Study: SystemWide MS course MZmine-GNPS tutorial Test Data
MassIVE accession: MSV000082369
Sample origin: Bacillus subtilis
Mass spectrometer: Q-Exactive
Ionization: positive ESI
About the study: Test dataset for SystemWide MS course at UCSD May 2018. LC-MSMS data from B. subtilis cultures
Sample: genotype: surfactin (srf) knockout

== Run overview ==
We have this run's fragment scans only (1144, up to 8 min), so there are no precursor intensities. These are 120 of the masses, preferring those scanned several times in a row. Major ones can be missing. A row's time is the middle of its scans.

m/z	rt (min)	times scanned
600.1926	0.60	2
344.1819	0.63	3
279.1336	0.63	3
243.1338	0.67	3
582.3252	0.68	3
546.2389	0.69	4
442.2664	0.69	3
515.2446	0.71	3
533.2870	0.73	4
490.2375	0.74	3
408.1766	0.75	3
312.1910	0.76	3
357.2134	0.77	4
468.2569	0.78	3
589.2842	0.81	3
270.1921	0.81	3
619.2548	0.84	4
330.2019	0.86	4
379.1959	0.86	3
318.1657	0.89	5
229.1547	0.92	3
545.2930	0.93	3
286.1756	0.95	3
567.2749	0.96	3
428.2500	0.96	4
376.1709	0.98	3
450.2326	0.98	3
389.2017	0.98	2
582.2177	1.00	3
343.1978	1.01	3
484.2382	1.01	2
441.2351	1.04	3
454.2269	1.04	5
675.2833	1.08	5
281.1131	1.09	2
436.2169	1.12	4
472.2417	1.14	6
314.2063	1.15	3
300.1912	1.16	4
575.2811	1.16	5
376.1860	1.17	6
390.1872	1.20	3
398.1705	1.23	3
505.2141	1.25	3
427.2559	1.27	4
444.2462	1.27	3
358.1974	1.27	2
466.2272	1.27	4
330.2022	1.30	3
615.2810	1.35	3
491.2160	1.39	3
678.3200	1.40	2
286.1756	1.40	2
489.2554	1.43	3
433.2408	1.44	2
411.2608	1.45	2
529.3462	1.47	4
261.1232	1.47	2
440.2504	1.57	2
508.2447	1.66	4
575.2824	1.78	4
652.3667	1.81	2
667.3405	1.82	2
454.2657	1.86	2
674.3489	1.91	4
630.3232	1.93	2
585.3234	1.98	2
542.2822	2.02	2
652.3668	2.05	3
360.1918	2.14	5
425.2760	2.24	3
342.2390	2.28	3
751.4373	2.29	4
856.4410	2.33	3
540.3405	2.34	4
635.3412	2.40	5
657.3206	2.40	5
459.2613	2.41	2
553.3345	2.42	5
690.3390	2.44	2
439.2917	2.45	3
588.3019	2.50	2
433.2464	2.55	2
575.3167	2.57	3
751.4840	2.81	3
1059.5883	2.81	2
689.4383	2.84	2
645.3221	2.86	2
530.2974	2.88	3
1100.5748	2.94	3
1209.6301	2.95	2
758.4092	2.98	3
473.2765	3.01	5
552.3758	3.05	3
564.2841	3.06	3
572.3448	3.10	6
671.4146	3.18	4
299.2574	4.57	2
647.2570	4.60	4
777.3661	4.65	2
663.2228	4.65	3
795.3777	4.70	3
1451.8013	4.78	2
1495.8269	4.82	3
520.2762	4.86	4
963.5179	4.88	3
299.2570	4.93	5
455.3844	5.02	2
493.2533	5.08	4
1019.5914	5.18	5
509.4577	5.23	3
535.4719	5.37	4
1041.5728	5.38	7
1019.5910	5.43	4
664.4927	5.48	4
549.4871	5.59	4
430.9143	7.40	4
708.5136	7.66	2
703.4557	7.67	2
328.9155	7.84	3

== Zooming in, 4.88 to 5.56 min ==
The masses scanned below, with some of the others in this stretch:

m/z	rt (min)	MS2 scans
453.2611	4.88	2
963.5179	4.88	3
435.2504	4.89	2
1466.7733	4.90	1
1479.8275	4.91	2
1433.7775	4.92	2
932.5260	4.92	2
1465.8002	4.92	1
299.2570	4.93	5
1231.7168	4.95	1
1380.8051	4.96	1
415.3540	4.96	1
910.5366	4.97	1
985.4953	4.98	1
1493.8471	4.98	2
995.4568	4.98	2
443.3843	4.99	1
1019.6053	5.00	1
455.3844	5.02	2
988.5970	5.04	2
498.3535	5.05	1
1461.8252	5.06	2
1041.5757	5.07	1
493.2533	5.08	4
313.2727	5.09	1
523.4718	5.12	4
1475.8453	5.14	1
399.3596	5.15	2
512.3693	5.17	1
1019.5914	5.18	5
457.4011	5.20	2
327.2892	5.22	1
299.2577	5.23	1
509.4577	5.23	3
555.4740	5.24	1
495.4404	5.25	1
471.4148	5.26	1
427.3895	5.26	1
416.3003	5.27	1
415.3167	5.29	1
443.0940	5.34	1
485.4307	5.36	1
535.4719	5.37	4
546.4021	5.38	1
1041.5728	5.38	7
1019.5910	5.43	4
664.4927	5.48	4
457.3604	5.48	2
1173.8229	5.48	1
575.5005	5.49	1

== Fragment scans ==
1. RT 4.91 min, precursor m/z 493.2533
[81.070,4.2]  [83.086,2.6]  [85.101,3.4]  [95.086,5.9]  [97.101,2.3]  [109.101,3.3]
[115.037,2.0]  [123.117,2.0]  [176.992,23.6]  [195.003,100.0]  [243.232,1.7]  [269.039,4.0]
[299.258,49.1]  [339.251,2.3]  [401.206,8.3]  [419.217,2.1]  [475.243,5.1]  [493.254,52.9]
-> [M+Na]+ of LPG 15:0, C21H43O9P.
Peaks: 81.070 C6H9+; 95.086 C7H11+; 176.992 C3H7NaO5P+; 195.003 C3H9NaO6P+; 269.039 C6H15NaO8P+; 299.258 C18H35O3+; 401.206 C18H35NaO6P+ loss of C3H8O3; 475.243 C21H41NaO8P+ loss of H2O; 493.254 C21H43NaO9P+ precursor

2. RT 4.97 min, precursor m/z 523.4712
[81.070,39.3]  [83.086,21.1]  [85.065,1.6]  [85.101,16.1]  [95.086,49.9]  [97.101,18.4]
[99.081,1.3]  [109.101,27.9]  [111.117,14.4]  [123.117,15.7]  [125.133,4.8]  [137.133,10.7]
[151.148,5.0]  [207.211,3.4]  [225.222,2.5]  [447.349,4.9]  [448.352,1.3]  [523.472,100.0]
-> Best ion formula, uncertain: C33H63O4+.
Peaks: 81.070 C6H9+; 83.086 C6H11+; 85.101 C6H13+; 95.086 C7H11+; 97.101 C7H13+; 109.101 C8H13+; 111.117 C8H15+; 123.117 C9H15+; 125.133 C9H17+; 137.133 C10H17+; 151.148 C11H19+; 207.211 C15H27+; 225.222 C15H29O+; 523.472 C33H63O4+ precursor

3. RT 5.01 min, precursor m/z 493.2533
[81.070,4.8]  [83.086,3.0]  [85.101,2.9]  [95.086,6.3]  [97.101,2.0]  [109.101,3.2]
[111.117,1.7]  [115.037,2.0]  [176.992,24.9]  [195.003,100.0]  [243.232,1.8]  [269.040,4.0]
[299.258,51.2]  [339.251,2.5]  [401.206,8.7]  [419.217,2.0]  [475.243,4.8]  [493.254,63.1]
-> [M+Na]+ of LPG 15:0, C21H43O9P.
Peaks: 81.070 C6H9+; 95.086 C7H11+; 176.992 C3H7NaO5P+; 195.003 C3H9NaO6P+; 269.040 C6H15NaO8P+; 299.258 C18H35O3+; 401.206 C18H35NaO6P+ loss of C3H8O3; 475.243 C21H41NaO8P+ loss of H2O; 493.254 C21H43NaO9P+ precursor

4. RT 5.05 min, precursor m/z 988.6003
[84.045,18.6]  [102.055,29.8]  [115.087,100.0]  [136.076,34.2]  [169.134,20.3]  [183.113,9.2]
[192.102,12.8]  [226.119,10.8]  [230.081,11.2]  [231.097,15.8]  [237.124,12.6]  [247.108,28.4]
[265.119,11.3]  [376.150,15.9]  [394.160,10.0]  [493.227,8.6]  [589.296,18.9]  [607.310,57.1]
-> By mass alone: 169.134 C9H17N2O+, 136.076 C8H10NO+, 115.087 C5H11N2O+, 102.055 C4H8NO2+, 84.045 C4H6NO+. Often a marker: 136.076 (tyrosine immonium), 84.045 (glutamate or glutamine fragment); isomers are possible.

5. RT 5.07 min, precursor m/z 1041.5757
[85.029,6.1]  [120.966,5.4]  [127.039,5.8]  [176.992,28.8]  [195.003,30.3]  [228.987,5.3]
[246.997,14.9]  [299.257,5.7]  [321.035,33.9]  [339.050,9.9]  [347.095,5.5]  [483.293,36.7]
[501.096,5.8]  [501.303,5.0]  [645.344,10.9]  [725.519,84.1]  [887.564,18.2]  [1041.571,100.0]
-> By mass alone: 85.029 C4H5O2+.

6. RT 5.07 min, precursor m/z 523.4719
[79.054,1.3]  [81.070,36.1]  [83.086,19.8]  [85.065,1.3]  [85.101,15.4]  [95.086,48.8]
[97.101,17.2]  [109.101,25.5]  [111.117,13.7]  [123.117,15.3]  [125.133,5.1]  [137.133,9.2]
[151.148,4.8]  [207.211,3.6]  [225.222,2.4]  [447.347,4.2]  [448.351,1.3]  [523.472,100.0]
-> Best ion formula, uncertain: C33H63O4+.
Peaks: 81.070 C6H9+; 83.086 C6H11+; 85.101 C6H13+; 95.086 C7H11+; 97.101 C7H13+; 109.101 C8H13+; 111.117 C8H15+; 123.117 C9H15+; 125.133 C9H17+; 137.133 C10H17+; 151.148 C11H19+; 207.211 C15H27+; 225.222 C15H29O+; 523.472 C33H63O4+ precursor

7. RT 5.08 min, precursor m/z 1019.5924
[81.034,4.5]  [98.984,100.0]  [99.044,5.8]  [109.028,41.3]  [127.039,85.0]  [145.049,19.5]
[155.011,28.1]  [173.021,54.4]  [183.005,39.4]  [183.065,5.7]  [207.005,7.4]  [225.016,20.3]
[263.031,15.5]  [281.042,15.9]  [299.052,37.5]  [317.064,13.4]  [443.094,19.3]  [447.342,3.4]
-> By mass alone: 127.039 C6H7O3+, 109.028 C6H5O2+, 99.044 C5H7O2+.

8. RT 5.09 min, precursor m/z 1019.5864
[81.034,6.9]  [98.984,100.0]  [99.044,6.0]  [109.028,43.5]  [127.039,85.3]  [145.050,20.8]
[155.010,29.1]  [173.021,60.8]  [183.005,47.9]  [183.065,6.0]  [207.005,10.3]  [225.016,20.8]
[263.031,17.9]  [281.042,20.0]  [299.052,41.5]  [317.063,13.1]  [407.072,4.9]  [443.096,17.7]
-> By mass alone: 145.050 C6H9O4+, 127.039 C6H7O3+, 109.028 C6H5O2+, 99.044 C5H7O2+, 81.034 C5H5O+.

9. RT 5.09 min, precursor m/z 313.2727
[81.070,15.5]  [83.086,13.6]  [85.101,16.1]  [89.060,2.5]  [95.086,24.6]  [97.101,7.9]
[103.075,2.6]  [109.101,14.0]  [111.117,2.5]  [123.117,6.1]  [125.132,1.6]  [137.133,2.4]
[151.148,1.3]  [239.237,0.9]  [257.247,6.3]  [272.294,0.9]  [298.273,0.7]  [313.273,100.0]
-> Composition C19H37O3+; not identified further. Likely class: Glycerolipids.
Peaks: 81.070 C6H9+; 83.086 C6H11+; 85.101 C6H13+; 95.086 C7H11+; 97.101 C7H13+; 103.075 C5H11O2+; 109.101 C8H13+; 111.117 C8H15+; 123.117 C9H15+; 125.132 C9H17+; 137.133 C10H17+; 151.148 C11H19+; 257.247 C16H33O2+ loss of C3H4O; 313.273 C19H37O3+ precursor

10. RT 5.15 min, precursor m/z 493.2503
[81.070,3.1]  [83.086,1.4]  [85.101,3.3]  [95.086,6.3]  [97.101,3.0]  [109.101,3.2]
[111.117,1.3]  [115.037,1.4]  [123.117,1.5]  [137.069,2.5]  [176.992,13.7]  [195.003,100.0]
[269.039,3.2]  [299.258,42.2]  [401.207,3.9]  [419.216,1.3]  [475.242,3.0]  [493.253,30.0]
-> [M+Na]+ of LPG 15:0, C21H43O9P.
Peaks: 95.086 C7H11+; 176.992 C3H7NaO5P+; 195.003 C3H9NaO6P+; 299.258 C18H35O3+; 493.253 C21H43NaO9P+ precursor

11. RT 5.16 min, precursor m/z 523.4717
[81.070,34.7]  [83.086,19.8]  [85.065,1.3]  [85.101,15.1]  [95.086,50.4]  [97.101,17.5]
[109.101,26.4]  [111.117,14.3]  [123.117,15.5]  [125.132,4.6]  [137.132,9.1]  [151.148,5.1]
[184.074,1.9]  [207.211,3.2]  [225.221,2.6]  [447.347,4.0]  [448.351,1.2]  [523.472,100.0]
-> Best ion formula, uncertain: C33H63O4+.
Peaks: 81.070 C6H9+; 83.086 C6H11+; 85.101 C6H13+; 95.086 C7H11+; 97.101 C7H13+; 109.101 C8H13+; 111.117 C8H15+; 123.117 C9H15+; 125.132 C9H17+; 137.132 C10H17+; 151.148 C11H19+; 207.211 C15H27+; 225.221 C15H29O+; 523.472 C33H63O4+ precursor

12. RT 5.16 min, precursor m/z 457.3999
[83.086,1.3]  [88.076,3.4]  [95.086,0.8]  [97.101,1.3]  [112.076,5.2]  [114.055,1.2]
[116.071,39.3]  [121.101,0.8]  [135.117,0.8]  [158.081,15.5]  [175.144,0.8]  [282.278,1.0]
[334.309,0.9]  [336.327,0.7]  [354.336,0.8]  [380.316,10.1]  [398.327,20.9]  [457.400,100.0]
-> Composition C26H53N2O4+; not identified further.
Peaks: 88.076 C4H10NO+; 112.076 C6H10NO+; 116.071 C5H10NO2+; 158.081 C7H12NO3+; 380.316 C23H42NO3+; 398.327 C23H44NO4+ loss of C3H9N; 457.400 C26H53N2O4+ precursor

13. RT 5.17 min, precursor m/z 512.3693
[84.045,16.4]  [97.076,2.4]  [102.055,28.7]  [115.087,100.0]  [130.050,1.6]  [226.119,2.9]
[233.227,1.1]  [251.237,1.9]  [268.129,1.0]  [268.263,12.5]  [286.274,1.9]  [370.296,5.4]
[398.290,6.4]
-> Ion C27H50N3O6+, likely [M+H]+ of C27H49N3O6; structure open. Likely class: Carboxylic acids and derivatives.
Candidates for C27H49N3O6 [M+H]+, with the chance of each: CCCCCCCCCCCCCCC(O)CC(=O)NC(CCC(=O)O)C(=O)N1CCCC1C(N)=O (in silico) 0.06; CCCCCCCCCCCCCCC(O)CC(=O)NC(CCC(=O)O)C(=O)NC1CCCNC1=O (in silico) 0.04; none of these 0.90
Peaks: 84.045 C4H6NO+; 102.055 C4H8NO2+; 115.087 C5H11N2O+; 268.263 C17H34NO+; 370.296 C21H40NO4+; 398.290 C22H40NO5+

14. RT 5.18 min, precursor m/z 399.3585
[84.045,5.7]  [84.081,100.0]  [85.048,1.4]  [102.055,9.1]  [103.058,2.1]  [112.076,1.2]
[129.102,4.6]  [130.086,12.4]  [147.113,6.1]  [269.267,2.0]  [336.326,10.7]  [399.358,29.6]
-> [M+H]+ of C23H46N2O3: 5-amino-2-(octadecanoylamino)pentanoic acid, CCCCCCCCCCCCCCCCCC(=O)NC(CCCN)C(=O)O, or an isomer much like it.
Peaks: 84.045 C4H6NO+; 84.081 C5H10N+; 102.055 C4H8NO2+; 129.102 C6H13N2O+; 130.086 C6H12NO2+; 147.113 C6H15N2O2+; 336.326 C22H42NO+ loss of CH5NO2; 399.358 C23H47N2O3+ precursor

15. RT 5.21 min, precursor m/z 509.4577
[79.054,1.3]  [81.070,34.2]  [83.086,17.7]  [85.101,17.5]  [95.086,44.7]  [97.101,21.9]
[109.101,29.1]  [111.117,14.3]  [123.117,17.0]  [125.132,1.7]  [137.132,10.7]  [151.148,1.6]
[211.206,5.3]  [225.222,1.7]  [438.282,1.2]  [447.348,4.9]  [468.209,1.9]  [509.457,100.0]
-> Best ion formula, uncertain: C32H61O4+.
Peaks: 81.070 C6H9+; 83.086 C6H11+; 85.101 C6H13+; 95.086 C7H11+; 97.101 C7H13+; 109.101 C8H13+; 111.117 C8H15+; 123.117 C9H15+; 137.132 C10H17+; 211.206 C14H27O+; 509.457 C32H61O4+ precursor

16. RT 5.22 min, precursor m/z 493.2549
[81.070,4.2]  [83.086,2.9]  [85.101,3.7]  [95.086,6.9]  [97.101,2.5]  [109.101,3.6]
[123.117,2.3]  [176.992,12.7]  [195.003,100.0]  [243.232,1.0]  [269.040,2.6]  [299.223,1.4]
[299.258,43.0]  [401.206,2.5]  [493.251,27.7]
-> [M+Na]+ of LPG 15:0, C21H43O9P.
Peaks: 81.070 C6H9+; 95.086 C7H11+; 176.992 C3H7NaO5P+; 195.003 C3H9NaO6P+; 299.258 C18H35O3+; 493.251 C21H43NaO9P+ precursor

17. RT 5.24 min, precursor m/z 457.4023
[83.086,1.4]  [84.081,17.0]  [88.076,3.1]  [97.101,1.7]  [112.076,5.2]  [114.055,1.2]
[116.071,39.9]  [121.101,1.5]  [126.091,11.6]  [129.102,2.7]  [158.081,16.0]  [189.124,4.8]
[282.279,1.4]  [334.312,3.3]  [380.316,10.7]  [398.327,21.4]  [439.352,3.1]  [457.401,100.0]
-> Composition C26H53N2O4+; not identified further.
Peaks: 84.081 C5H10N+; 88.076 C4H10NO+; 97.101 C7H13+; 112.076 C6H10NO+; 116.071 C5H10NO2+; 126.091 C7H12NO+; 129.102 C6H13N2O+; 158.081 C7H12NO3+; 189.124 C8H17N2O3+; 380.316 C23H42NO3+; 398.327 C23H44NO4+ loss of C3H9N; 457.401 C26H53N2O4+ precursor

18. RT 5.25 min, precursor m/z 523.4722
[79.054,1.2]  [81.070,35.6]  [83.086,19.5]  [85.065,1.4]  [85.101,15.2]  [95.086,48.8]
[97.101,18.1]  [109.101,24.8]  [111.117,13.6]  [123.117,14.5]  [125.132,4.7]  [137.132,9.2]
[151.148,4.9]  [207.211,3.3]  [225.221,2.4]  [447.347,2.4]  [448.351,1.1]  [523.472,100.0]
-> Best ion formula, uncertain: C33H63O4+.
Peaks: 81.070 C6H9+; 83.086 C6H11+; 85.101 C6H13+; 95.086 C7H11+; 97.101 C7H13+; 109.101 C8H13+; 111.117 C8H15+; 123.117 C9H15+; 125.132 C9H17+; 137.132 C10H17+; 151.148 C11H19+; 207.211 C15H27+; 225.221 C15H29O+; 523.472 C33H63O4+ precursor

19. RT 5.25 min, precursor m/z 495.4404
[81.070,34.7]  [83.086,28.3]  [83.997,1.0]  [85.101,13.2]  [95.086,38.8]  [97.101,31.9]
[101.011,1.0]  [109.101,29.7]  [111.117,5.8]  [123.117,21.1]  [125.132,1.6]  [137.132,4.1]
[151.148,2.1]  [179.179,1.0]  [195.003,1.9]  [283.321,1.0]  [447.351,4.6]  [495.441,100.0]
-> Best ion formula, uncertain: C31H59O4+.
Peaks: 81.070 C6H9+; 83.086 C6H11+; 85.101 C6H13+; 95.086 C7H11+; 97.101 C7H13+; 109.101 C8H13+; 111.117 C8H15+; 123.117 C9H15+; 125.132 C9H17+; 137.132 C10H17+; 151.148 C11H19+; 495.441 C31H59O4+ precursor

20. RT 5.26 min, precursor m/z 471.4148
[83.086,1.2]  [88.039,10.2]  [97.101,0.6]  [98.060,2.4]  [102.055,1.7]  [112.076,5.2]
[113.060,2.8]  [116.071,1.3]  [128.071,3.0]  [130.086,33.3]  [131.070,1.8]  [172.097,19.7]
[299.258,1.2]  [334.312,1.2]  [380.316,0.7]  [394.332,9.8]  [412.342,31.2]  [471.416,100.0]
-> Precursor loses C3H9N to 412.342. Ranked ion formulas (unconfirmed): C27H55N2O4+ 0.58. Assuming C27H55N2O4+: peaks explained: 412.342 C24H46NO4+, 394.332 C24H44NO3+, 172.097 C8H14NO3+, 131.070 C6H11O3+, 130.086 C6H12NO2+, 128.071 C6H10NO2+, 113.060 C6H9O2+, 112.076 C6H10NO+, 102.055 C4H8NO2+, 98.060 C5H8NO+, 88.039 C3H6NO2+.

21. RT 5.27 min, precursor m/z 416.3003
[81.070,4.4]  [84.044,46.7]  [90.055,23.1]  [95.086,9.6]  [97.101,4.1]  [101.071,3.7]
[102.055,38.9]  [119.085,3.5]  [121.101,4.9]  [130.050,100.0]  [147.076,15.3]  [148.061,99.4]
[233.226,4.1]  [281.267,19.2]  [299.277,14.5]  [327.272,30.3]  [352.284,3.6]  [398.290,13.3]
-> Ion C22H42NO6+, likely [M+H]+ of C22H41NO6; structure open.
Candidates for C22H41NO6 [M+H]+, with the chance of each: CCCCCCCCCCCCCCC(O)CC(=O)NC(CCC(=O)O)C(=O)O (in silico) 0.19; none of these 0.81
Peaks: 81.070 C6H9+; 84.044 C4H6NO+; 90.055 C3H8NO2+; 95.086 C7H11+; 97.101 C7H13+; 102.055 C4H8NO2+; 121.101 C9H13+; 130.050 C5H8NO3+; 148.061 C5H10NO4+; 233.226 C17H29+; 398.290 C22H40NO5+ loss of H2O

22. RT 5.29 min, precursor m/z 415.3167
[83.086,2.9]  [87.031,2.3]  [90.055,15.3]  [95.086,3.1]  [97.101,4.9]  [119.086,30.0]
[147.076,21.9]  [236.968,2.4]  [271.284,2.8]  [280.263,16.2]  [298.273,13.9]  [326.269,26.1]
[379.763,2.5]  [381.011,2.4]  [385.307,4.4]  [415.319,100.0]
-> Level 4: C22H42N2O5 | [M+H]+.
Peaks: 83.086 C6H11+; 90.055 C3H8NO2+; 95.086 C7H11+; 97.101 C7H13+; 119.086 C9H11+; 147.076 C5H11N2O3+; 280.263 C18H34NO+; 298.273 C18H36NO2+; 326.269 C19H36NO3+ loss of C3H7NO2; 385.307 C21H41N2O4+ loss of CH2O; 415.319 C22H43N2O5+ precursor

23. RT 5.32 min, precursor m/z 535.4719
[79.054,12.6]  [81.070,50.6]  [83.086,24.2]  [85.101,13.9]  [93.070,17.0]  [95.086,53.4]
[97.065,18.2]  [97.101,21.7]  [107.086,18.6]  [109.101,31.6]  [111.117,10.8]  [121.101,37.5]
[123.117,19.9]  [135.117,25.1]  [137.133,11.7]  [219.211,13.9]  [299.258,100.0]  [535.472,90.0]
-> Composition C34H63O4+; not identified further. Likely class: Glycerolipids.
Peaks: 79.054 C6H7+; 81.070 C6H9+; 83.086 C6H11+; 85.101 C6H13+; 93.070 C7H9+; 95.086 C7H11+; 97.065 C6H9O+; 97.101 C7H13+; 107.086 C8H11+; 109.101 C8H13+; 111.117 C8H15+; 121.101 C9H13+; 123.117 C9H15+; 135.117 C10H15+; 137.133 C10H17+; 219.211 C16H27+; 299.258 C18H35O3+; 535.472 C34H63O4+ precursor

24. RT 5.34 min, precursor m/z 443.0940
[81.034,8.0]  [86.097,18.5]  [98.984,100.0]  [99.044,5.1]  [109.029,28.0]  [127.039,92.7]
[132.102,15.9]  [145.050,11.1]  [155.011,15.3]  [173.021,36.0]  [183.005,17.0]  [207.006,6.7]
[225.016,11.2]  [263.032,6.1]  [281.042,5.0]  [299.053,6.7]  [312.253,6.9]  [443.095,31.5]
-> By mass alone: 132.102 C6H14NO2+, 127.039 C6H7O3+, 109.029 C6H5O2+, 99.044 C5H7O2+, 86.097 C5H12N+, 81.034 C5H5O+. Often a marker: 86.097 (leucine or isoleucine immonium); isomers are possible.

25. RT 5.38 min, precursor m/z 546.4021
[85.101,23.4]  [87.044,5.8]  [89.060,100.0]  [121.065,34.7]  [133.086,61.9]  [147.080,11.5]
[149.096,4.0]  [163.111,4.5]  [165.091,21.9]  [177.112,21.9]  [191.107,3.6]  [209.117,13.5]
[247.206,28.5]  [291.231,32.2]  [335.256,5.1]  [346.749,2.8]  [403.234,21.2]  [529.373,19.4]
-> Tentatively CCCCCCCCCc1ccc(OCCOCCOCCOCCOCCOCCOCCO)cc1 or a related isomer (C29H52O8, [M+NH4]+). Likely class: Benzene and substituted derivatives.
Candidates for C29H52O8 [M+NH4]+, with the chance of each: CCCCCCCCCc1ccc(OCCOCCOCCOCCOCCOCCOCCO)cc1 0.22; CCCCCCC(C)(C)c1ccc(OCCOCCOCCOCCOCCOCCOCCO)cc1 0.18; none of these 0.60
Peaks: 85.101 C6H13+; 87.044 C4H7O2+; 121.065 C8H9O+; 147.080 C10H11O+; 163.111 C11H15O+; 165.091 C10H13O2+; 209.117 C12H17O3+; 247.206 C17H27O+; 291.231 C19H31O2+; 403.234 C20H35O8+; 529.373 C29H53O8+ loss of NH3

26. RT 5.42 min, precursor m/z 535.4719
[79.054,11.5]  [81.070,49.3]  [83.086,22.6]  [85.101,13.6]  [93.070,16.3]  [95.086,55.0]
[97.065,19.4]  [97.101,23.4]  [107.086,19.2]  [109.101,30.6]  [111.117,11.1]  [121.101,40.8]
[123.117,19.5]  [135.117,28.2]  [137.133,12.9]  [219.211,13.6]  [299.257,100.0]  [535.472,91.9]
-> Composition C34H63O4+; not identified further. Likely class: Glycerolipids.
Peaks: 79.054 C6H7+; 81.070 C6H9+; 83.086 C6H11+; 85.101 C6H13+; 93.070 C7H9+; 95.086 C7H11+; 97.065 C6H9O+; 97.101 C7H13+; 107.086 C8H11+; 109.101 C8H13+; 111.117 C8H15+; 121.101 C9H13+; 123.117 C9H15+; 135.117 C10H15+; 137.133 C10H17+; 219.211 C16H27+; 299.257 C18H35O3+; 535.472 C34H63O4+ precursor

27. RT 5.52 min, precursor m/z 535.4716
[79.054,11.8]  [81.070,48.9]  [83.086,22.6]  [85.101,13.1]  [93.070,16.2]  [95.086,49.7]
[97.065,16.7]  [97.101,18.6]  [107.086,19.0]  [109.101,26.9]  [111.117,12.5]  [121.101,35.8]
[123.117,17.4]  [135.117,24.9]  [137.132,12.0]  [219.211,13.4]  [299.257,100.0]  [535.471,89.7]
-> Best ion formula, uncertain: C34H63O4+.
Peaks: 79.054 C6H7+; 81.070 C6H9+; 83.086 C6H11+; 85.101 C6H13+; 93.070 C7H9+; 95.086 C7H11+; 97.065 C6H9O+; 97.101 C7H13+; 107.086 C8H11+; 109.101 C8H13+; 111.117 C8H15+; 121.101 C9H13+; 123.117 C9H15+; 135.117 C10H15+; 137.132 C10H17+; 219.211 C16H27+; 299.257 C18H35O3+; 535.471 C34H63O4+ precursor

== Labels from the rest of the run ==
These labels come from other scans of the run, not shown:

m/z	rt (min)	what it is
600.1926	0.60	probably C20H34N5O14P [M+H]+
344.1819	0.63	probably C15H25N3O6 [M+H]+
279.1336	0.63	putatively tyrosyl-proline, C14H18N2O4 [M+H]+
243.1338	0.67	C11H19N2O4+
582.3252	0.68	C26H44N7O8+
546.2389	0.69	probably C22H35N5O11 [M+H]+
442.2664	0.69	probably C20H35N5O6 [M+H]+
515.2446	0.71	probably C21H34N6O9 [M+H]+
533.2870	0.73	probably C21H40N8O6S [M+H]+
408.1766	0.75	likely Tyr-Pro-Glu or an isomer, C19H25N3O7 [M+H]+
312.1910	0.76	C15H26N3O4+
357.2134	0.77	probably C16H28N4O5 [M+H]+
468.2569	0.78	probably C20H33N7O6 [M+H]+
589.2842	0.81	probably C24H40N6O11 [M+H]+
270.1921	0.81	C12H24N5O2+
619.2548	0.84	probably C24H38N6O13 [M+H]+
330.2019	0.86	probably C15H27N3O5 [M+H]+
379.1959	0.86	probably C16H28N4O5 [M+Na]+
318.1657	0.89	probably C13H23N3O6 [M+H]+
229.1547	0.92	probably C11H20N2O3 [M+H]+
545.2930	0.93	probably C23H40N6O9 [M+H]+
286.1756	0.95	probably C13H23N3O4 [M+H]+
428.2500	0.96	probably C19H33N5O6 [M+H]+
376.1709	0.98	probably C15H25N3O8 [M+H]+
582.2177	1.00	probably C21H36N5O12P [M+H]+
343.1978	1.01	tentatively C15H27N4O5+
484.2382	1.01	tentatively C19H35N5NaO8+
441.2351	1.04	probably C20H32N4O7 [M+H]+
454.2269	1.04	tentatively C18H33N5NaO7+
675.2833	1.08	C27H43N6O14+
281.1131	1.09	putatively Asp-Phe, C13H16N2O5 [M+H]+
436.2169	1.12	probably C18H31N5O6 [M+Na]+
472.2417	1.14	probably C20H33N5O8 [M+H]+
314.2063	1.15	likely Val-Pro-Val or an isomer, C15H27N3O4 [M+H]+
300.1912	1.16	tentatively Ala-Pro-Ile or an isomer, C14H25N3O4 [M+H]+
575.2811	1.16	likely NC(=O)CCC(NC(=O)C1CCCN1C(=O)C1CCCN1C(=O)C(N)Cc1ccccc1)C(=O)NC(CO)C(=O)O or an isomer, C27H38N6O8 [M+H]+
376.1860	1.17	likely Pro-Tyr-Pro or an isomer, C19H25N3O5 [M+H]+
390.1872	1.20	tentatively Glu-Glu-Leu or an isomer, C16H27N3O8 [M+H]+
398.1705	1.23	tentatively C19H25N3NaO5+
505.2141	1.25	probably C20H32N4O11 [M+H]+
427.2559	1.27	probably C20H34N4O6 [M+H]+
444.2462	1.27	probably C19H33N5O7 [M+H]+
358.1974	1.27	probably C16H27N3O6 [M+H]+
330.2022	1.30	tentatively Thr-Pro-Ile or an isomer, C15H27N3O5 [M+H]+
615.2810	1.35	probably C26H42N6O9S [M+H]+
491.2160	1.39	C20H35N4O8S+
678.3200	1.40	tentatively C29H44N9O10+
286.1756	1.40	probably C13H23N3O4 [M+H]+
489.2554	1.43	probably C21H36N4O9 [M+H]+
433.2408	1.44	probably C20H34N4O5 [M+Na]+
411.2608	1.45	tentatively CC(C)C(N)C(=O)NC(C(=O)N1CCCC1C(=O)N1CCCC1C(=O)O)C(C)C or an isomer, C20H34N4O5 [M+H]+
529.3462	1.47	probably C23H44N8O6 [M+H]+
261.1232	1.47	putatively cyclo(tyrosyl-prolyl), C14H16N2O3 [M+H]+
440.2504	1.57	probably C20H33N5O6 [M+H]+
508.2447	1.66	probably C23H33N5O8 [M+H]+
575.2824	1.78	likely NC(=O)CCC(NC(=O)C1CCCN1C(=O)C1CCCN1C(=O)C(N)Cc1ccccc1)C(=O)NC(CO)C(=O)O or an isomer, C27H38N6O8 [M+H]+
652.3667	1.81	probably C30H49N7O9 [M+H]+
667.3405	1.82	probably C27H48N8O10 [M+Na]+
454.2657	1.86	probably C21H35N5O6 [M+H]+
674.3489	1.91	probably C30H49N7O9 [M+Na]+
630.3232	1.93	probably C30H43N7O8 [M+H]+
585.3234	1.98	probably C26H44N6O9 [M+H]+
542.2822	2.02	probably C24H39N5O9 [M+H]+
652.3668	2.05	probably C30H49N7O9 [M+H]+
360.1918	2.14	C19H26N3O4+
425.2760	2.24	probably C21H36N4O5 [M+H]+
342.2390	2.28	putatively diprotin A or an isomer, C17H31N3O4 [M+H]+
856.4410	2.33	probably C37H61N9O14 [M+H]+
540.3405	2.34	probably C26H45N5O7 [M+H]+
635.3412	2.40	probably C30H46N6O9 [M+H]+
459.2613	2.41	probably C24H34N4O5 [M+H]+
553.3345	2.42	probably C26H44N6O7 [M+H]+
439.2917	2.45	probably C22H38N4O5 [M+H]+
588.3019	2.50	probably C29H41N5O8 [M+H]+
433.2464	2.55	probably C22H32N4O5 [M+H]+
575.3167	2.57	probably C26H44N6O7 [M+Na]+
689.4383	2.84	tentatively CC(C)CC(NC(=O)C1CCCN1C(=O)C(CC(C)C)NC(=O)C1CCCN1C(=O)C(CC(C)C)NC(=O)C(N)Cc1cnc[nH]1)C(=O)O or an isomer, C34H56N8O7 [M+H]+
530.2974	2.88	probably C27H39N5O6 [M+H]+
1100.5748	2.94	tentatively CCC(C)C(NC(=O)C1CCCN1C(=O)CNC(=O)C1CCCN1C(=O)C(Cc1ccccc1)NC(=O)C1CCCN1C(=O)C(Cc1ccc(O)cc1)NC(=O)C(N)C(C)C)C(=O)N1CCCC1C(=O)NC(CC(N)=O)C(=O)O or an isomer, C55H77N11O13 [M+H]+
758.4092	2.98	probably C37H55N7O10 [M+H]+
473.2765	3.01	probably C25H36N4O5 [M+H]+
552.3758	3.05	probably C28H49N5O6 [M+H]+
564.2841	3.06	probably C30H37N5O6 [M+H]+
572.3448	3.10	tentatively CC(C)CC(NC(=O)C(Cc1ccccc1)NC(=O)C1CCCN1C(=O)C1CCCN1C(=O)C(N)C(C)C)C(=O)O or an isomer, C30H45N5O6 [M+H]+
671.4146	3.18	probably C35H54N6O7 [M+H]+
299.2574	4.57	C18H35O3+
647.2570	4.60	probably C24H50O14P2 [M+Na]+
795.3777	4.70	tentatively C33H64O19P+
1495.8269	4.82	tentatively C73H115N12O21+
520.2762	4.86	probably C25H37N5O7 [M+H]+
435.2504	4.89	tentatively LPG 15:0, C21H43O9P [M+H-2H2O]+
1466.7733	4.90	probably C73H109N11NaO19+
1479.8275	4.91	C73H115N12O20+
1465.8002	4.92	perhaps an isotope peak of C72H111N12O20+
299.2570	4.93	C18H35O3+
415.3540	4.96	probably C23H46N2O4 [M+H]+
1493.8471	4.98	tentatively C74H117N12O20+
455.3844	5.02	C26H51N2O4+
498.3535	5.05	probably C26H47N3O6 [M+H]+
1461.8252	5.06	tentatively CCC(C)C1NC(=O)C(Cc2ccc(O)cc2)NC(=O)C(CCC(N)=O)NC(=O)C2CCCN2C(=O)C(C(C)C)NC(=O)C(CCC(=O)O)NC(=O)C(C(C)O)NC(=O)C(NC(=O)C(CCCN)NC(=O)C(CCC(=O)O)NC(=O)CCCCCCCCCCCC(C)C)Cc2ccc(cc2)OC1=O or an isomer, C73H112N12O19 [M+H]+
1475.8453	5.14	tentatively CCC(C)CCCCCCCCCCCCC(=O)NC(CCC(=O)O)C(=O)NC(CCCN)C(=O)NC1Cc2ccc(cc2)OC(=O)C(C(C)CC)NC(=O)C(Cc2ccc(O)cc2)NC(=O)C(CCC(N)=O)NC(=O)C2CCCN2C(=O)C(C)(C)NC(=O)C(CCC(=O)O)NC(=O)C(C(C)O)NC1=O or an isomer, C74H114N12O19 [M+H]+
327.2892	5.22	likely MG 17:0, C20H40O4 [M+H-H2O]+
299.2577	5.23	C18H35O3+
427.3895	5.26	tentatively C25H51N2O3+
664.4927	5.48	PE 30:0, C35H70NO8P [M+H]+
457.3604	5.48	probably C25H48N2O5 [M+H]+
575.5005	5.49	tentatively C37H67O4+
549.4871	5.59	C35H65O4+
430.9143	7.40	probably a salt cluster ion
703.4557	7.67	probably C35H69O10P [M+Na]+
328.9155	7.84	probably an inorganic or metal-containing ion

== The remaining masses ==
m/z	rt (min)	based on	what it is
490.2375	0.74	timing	probably [M+Na]+ of the molecule that gives 468.2569 (C20H33N7O6)
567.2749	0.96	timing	probably [M+Na]+ of the molecule that gives 545.2930 (C23H40N6O9)
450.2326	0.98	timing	probably [M+Na]+ of the molecule that gives 428.2500 (C19H33N5O6)
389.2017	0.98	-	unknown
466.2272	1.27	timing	probably [M+Na]+ of the molecule that gives 444.2462 (C19H33N5O7)
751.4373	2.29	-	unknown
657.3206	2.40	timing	probably [M+Na]+ of the molecule that gives 635.3412 (C30H46N6O9)
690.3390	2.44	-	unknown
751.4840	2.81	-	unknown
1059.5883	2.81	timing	probably [2M+H]+ of the molecule that gives 530.2974 (C27H39N5O6)
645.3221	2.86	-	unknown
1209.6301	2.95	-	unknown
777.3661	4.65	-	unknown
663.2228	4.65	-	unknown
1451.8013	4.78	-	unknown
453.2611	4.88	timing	probably [M+H-H2O]+ of the molecule that gives 435.2504 (tentatively LPG 15:0)
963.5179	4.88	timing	probably [2M+Na]+ of the molecule that gives 435.2504 (tentatively LPG 15:0)
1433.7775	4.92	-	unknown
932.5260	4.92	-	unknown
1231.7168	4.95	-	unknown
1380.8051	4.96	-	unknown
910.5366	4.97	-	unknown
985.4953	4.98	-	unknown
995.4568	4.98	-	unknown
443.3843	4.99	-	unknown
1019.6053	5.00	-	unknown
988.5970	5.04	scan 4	unknown
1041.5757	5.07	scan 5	unknown
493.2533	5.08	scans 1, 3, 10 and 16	LPG 15:0, C21H43O9P [M+Na]+
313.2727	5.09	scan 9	C19H37O3+
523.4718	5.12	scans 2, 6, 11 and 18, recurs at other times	tentatively C33H63O4+ (perhaps background, or a peak's tail)
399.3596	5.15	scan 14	5-amino-2-(octadecanoylamino)pentanoic acid or an isomer, C23H46N2O3 [M+H]+
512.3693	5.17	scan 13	probably C27H49N3O6 [M+H]+
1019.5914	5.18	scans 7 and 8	unknown
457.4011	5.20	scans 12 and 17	C26H53N2O4+
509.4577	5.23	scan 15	tentatively C32H61O4+
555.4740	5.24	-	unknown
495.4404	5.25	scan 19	tentatively C31H59O4+
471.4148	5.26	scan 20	unknown
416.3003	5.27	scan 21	probably C22H41NO6 [M+H]+
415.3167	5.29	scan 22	probably C22H42N2O5 [M+H]+
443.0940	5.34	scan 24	unknown
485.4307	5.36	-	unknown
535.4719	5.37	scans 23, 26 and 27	C34H63O4+
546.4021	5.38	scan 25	tentatively CCCCCCCCCc1ccc(OCCOCCOCCOCCOCCOCCOCCO)cc1 or an isomer, C29H52O8 [M+NH4]+, usually a lab contaminant
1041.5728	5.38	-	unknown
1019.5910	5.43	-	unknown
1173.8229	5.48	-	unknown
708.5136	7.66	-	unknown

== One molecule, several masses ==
- At 0.78 min, 2 masses probably come from one molecule, C20H33N7O6: 468.2569 [M+H]+ and 490.2375 [M+Na]+.
- At 0.93 min, 2 masses probably come from one molecule, C23H40N6O9: 545.2930 [M+H]+ and 567.2749 [M+Na]+.
- At 0.96 min, 2 masses probably come from one molecule, C19H33N5O6: 428.2500 [M+H]+ and 450.2326 [M+Na]+.
- At 1.27 min, 2 masses probably come from one molecule, C19H33N5O7: 444.2462 [M+H]+ and 466.2272 [M+Na]+.
- At 2.40 min, 2 masses probably come from one molecule, C30H46N6O9: 635.3412 [M+H]+ and 657.3206 [M+Na]+.
- At 2.88 min, 2 masses probably come from one molecule, C27H39N5O6: 530.2974 [M+H]+ and 1059.5883 [2M+H]+.
- At 4.89 min, 3 masses probably come from one molecule, tentatively LPG 15:0 (C21H43O9P): 435.2504 [M+H-2H2O]+, 453.2611 [M+H-H2O]+ and 963.5179 [2M+Na]+.